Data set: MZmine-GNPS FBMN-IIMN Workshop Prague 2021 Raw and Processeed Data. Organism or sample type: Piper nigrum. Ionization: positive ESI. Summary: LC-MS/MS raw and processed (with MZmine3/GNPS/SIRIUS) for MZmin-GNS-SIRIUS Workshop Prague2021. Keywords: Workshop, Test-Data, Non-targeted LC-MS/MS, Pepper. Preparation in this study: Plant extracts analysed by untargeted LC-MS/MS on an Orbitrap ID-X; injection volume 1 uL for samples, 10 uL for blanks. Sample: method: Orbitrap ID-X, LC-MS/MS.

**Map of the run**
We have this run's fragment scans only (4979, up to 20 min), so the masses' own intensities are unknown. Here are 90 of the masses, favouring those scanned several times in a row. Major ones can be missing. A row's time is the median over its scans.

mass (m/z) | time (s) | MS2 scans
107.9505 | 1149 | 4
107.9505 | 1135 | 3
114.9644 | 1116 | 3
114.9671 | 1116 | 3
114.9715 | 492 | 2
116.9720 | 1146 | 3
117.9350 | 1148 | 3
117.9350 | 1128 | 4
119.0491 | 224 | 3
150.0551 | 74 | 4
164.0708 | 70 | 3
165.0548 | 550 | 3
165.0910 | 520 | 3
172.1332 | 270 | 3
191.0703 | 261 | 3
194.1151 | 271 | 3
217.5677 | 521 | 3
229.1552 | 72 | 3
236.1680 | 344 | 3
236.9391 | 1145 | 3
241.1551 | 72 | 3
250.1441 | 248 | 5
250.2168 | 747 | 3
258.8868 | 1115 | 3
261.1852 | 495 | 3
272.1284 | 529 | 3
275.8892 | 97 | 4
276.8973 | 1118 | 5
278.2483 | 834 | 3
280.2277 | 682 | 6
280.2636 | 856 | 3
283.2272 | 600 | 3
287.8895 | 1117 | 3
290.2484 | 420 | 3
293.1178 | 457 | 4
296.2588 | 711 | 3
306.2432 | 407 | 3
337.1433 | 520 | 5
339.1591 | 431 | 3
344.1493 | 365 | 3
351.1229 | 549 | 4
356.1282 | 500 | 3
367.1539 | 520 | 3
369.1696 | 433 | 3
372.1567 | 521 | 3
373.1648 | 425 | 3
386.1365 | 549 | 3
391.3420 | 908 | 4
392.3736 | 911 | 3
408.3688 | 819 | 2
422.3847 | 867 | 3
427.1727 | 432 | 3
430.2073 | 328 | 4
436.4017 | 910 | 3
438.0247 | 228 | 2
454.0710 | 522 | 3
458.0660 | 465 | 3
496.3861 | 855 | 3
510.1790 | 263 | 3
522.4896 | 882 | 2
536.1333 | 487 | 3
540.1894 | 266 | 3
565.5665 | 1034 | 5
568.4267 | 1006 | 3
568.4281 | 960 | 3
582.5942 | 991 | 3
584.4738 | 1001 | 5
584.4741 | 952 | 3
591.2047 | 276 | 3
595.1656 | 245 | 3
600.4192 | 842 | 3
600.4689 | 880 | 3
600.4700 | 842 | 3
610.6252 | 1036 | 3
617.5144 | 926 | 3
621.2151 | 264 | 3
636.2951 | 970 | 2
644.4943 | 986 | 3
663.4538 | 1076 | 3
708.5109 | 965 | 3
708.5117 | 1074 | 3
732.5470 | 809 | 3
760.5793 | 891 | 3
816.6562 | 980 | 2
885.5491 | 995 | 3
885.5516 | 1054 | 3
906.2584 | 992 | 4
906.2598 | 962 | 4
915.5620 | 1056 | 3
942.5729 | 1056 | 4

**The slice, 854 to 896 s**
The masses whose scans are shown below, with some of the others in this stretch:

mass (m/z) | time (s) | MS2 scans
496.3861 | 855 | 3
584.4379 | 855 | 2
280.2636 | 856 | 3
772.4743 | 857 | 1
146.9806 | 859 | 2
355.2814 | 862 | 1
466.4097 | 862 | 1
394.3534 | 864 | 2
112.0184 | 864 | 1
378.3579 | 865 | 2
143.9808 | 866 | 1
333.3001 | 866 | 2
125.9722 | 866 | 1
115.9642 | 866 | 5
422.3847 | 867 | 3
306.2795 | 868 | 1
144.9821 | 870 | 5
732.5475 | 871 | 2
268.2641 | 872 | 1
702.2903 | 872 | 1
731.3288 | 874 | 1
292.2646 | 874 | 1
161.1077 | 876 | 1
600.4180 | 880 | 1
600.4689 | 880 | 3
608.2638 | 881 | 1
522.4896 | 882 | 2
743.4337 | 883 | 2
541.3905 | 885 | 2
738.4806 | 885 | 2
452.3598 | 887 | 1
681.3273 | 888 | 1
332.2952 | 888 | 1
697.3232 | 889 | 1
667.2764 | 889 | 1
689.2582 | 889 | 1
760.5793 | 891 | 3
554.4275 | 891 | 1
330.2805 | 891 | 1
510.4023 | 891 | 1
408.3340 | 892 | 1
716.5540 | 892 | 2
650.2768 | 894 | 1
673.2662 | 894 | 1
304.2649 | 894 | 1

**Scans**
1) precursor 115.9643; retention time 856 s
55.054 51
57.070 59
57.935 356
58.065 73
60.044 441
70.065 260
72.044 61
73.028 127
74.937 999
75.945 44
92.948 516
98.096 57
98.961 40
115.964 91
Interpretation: Reads as nickel adduct ion (NiC2H4NO+). Estimated probability 0.86.

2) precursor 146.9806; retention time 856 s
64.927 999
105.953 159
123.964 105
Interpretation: Likely inorganic or metal-containing ion. A better scan would help confirm this. Estimated probability 0.78.

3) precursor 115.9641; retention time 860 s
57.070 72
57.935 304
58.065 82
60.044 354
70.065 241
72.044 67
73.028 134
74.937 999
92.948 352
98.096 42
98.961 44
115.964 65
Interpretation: Reads as nickel adduct ion (NiC2H4NO+). Estimated probability 0.86.

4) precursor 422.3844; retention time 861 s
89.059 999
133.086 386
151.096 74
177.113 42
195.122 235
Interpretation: Ion C23H52NO5+, likely [M+NH4]+ of C23H48O5; structure open. Estimated probability 0.96.
Candidates for C23H48O5 [M+NH4]+, with the chance of each: 52% 2-[2-[2-(2-pentadecoxyethoxy)ethoxy]ethoxy]ethanol, CCCCCCCCCCCCCCCOCCOCCOCCOCCO; 48% none of these
Peaks: m/z 151.096 C6H15O4+; m/z 195.122 C8H19O5+

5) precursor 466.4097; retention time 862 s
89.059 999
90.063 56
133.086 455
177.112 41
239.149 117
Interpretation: Ion C25H56NO6+, likely [M+NH4]+ of C25H52O6; structure open. Estimated probability 0.86.
Candidates for C25H52O6 [M+NH4]+, with the chance of each: 29% CCCCCCCCCCCCCCCOCCOCCOCCOCCOCCO; 6% CCCCCCCCCCCCCC(C)OCCOCCOCCOCCOCCO (in silico); 65% none of these
Peaks: m/z 239.149 C10H23O6+

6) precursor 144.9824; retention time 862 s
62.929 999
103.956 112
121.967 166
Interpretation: Likely inorganic or metal-containing ion. Estimated probability 0.80.

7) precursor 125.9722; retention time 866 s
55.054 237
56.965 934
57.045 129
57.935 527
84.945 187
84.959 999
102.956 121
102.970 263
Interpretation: Likely inorganic or metal-containing ion. Estimated probability 0.65.

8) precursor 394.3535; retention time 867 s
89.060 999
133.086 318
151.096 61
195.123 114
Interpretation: Ion C21H48NO5+, likely [M+NH4]+ of C21H44O5; structure open. Estimated probability 0.96.
Candidates for C21H44O5 [M+NH4]+, with the chance of each: 13% 2-[2-[2-(2-tridecoxyethoxy)ethoxy]ethoxy]ethanol, CCCCCCCCCCCCCOCCOCCOCCOCCO; 6% 2-[2-[2-(2-tridecan-7-yloxyethoxy)ethoxy]ethoxy]ethanol, CCCCCCC(CCCCCC)OCCOCCOCCOCCO; 4% CCCCCCCCCCCC(C)OCCOCCOCCOCCO (in silico); 77% none of these
Peaks: m/z 151.096 C6H15O4+; m/z 195.123 C8H19O5+ (C13H29N lost)

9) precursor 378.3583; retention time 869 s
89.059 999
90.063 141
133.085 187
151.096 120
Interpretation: Ion C21H48NO4+, likely [M+NH4]+ of C21H44O4; structure open. Estimated probability 0.98. Class: Organooxygen compounds.
Candidates for C21H44O4 [M+NH4]+, with the chance of each: 48% 2-[2-(2-pentadecoxyethoxy)ethoxy]ethanol, CCCCCCCCCCCCCCCOCCOCCOCCO; 52% none of these
Peaks: m/z 151.096 C6H15O4+

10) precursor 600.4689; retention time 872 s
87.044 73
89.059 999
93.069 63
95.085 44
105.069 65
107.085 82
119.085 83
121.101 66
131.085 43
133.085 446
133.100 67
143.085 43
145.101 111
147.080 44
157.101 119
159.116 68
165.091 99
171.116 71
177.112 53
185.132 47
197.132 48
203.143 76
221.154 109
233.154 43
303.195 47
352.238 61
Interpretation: [M+NH4]+ of C30H62O10; probably Polidocanol, CCCCCCCCCCCCOCCOCCOCCOCCOCCOCCOCCOCCOCCO or a near isomer. Estimated probability 0.82.
Peaks: m/z 87.044 C4H7O2+; m/z 89.059 C4H9O2+; m/z 93.069 C7H9+; m/z 95.085 C7H11+; m/z 105.069 C8H9+; m/z 107.085 C8H11+; m/z 119.085 C9H11+; m/z 121.101 C9H13+; m/z 131.085 C10H11+; m/z 133.085 C6H13O3+; m/z 133.100 C10H13+; m/z 143.085 C11H11+; m/z 145.101 C11H13+; m/z 147.080 C10H11O+; m/z 157.101 C12H13+; m/z 159.116 C12H15+; m/z 165.091 C10H13O2+; m/z 171.116 C13H15+; m/z 177.112 C8H17O4+; m/z 185.132 C14H17+; m/z 197.132 C15H17+; m/z 203.143 C14H19O+; m/z 221.154 C14H21O2+; m/z 233.154 C15H21O2+; m/z 303.195 C19H27O3+

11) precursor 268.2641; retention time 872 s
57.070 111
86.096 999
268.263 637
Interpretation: Tentatively 1-piperidin-1-yldodecan-1-one, CCCCCCCCCCCC(=O)N1CCCCC1 or a related isomer (C17H33NO, [M+H]+). Estimated probability 0.66.
Peaks: m/z 57.070 C4H9+; m/z 86.096 C5H12N+ (C12H22O lost); m/z 268.263 C17H34NO+ precursor

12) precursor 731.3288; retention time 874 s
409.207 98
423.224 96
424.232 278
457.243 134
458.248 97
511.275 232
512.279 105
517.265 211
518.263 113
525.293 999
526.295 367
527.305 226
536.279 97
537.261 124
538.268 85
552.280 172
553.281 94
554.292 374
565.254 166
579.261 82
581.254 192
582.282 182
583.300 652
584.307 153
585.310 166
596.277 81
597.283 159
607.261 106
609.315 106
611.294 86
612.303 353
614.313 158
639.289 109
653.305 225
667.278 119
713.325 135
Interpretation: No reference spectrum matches. Tentative formulas, best first: C40H51N4O5S2+, score 0.13.

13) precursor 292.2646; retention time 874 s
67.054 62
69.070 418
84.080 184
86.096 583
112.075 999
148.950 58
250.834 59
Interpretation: Likely the lipid FA 14:2 amide of piperidine (C19H33NO, [M+H]+). Estimated probability 0.77.
Peaks: m/z 67.054 C5H7+; m/z 69.070 C5H9+; m/z 84.080 C5H10N+; m/z 86.096 C5H12N+; m/z 112.075 C6H10NO+ (C13H24 lost)

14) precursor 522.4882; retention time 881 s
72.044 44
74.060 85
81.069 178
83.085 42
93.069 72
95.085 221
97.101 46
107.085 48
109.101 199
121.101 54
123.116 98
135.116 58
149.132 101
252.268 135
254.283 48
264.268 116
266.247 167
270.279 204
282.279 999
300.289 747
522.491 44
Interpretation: Best ion formula, uncertain: C33H64NO3+. Estimated probability 0.58.
Peaks: m/z 72.044 C3H6NO+; m/z 74.060 C3H8NO+; m/z 81.069 C6H9+; m/z 83.085 C6H11+; m/z 93.069 C7H9+; m/z 95.085 C7H11+; m/z 97.101 C7H13+; m/z 107.085 C8H11+; m/z 109.101 C8H13+; m/z 121.101 C9H13+; m/z 123.116 C9H15+; m/z 135.116 C10H15+; m/z 149.132 C11H17+; m/z 252.268 C17H34N+; m/z 254.283 C17H36N+; m/z 264.268 C18H34N+; m/z 266.247 C17H32NO+; m/z 270.279 C17H36NO+; m/z 282.279 C18H36NO+; m/z 300.289 C18H38NO2+; m/z 522.491 C33H64NO3+ precursor

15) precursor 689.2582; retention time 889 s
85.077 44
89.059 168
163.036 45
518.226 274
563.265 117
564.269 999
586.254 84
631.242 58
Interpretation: Best ion formula, uncertain: C37H38N4NaO8+. Another ion of the same compound would help confirm this.

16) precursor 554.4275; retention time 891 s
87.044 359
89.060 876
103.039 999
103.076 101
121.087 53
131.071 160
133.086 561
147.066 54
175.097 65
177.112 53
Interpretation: Ion C28H60NO9+, likely [M+NH4]+ of C28H56O9; structure open. A better scan would help confirm this. Estimated probability 0.87.
Peaks: m/z 87.044 C4H7O2+; m/z 89.060 C4H9O2+; m/z 103.039 C4H7O3+; m/z 103.076 C5H11O2+; m/z 131.071 C6H11O3+; m/z 133.086 C6H13O3+; m/z 175.097 C8H15O4+; m/z 177.112 C8H17O4+

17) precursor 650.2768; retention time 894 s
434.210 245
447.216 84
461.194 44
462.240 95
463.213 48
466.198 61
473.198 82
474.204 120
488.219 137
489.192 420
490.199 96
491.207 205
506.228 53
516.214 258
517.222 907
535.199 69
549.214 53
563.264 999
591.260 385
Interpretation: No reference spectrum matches. Tentative formulas, best first: C39H40NO8+, score 0.13.

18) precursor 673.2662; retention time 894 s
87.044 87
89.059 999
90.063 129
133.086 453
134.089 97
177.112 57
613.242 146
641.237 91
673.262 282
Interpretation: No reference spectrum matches. Tentative formulas, best first: C26H45N2O18+, score 0.56; C38H41O11+, score 0.38. The first would be C26H44N2O18 as [M+H]+. If C26H45N2O18+: fragments: 641.237 C25H41N2O17+, 613.242 C24H41N2O16+, 177.112 C8H17O4+, 133.086 C6H13O3+, 89.059 C4H9O2+, 87.044 C4H7O2+. Mass differences fit C2H4O2 to 613.242.

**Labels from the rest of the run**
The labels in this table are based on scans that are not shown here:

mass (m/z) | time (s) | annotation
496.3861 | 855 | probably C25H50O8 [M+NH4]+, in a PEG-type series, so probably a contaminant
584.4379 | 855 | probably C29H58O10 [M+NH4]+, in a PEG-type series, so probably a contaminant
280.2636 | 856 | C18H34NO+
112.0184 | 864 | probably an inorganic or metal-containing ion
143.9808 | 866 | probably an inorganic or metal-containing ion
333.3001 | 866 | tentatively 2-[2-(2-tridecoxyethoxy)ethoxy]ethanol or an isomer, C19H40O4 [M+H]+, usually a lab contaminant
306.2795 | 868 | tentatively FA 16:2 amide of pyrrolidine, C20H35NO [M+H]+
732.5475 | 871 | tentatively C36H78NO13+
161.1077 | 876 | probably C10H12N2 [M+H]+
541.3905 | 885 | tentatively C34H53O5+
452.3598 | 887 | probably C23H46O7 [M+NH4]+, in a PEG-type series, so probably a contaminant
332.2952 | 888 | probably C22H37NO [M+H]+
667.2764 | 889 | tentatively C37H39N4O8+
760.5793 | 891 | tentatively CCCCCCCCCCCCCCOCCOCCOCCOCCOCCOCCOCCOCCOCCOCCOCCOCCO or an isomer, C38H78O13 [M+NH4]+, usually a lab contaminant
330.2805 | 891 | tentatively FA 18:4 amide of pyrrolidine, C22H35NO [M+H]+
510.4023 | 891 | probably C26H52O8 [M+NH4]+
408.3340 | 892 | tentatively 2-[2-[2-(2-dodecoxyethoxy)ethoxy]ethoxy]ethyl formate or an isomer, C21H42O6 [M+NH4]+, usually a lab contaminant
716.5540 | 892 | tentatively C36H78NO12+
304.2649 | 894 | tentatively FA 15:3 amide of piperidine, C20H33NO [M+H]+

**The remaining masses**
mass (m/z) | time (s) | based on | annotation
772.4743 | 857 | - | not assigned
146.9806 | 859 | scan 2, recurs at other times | probably an inorganic or metal-containing ion (perhaps background, or a peak's tail)
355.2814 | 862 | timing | probably [M+Na]+ of the molecule that gives 333.3001 (tentatively 2-[2-(2-tridecoxyethoxy)ethoxy]ethanol or an isomer), usually a lab contaminant
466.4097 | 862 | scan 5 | probably C25H52O6 [M+NH4]+
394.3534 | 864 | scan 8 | probably C21H44O5 [M+NH4]+
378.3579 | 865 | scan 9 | probably C21H44O4 [M+NH4]+
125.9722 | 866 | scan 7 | probably an inorganic or metal-containing ion
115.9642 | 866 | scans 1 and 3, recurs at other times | probably a nickel adduct ion (perhaps background, or a peak's tail)
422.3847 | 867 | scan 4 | probably C23H48O5 [M+NH4]+
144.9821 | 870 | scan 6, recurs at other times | probably an inorganic or metal-containing ion (perhaps background, or a peak's tail)
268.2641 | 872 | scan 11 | tentatively 1-piperidin-1-yldodecan-1-one or an isomer, C17H33NO [M+H]+, usually a lab contaminant
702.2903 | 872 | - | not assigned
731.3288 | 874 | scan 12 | not assigned
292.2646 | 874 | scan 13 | likely FA 14:2 amide of piperidine, C19H33NO [M+H]+
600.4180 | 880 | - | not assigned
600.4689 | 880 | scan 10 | likely Polidocanol or an isomer, C30H62O10 [M+NH4]+, usually a lab contaminant
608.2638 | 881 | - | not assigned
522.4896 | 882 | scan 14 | tentatively C33H64NO3+
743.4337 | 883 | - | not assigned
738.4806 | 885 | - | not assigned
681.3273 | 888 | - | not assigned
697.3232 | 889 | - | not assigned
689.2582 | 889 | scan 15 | tentatively C37H38N4NaO8+
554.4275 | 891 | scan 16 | probably C28H56O9 [M+NH4]+
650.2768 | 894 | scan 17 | not assigned
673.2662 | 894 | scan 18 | not assigned

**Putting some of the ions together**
- At 866 s, 2 masses probably come from one molecule, tentatively 2-[2-(2-tridecoxyethoxy)ethoxy]ethanol or an isomer (C19H40O4), usually a lab contaminant: 333.3001 [M+H]+ and 355.2814 [M+Na]+.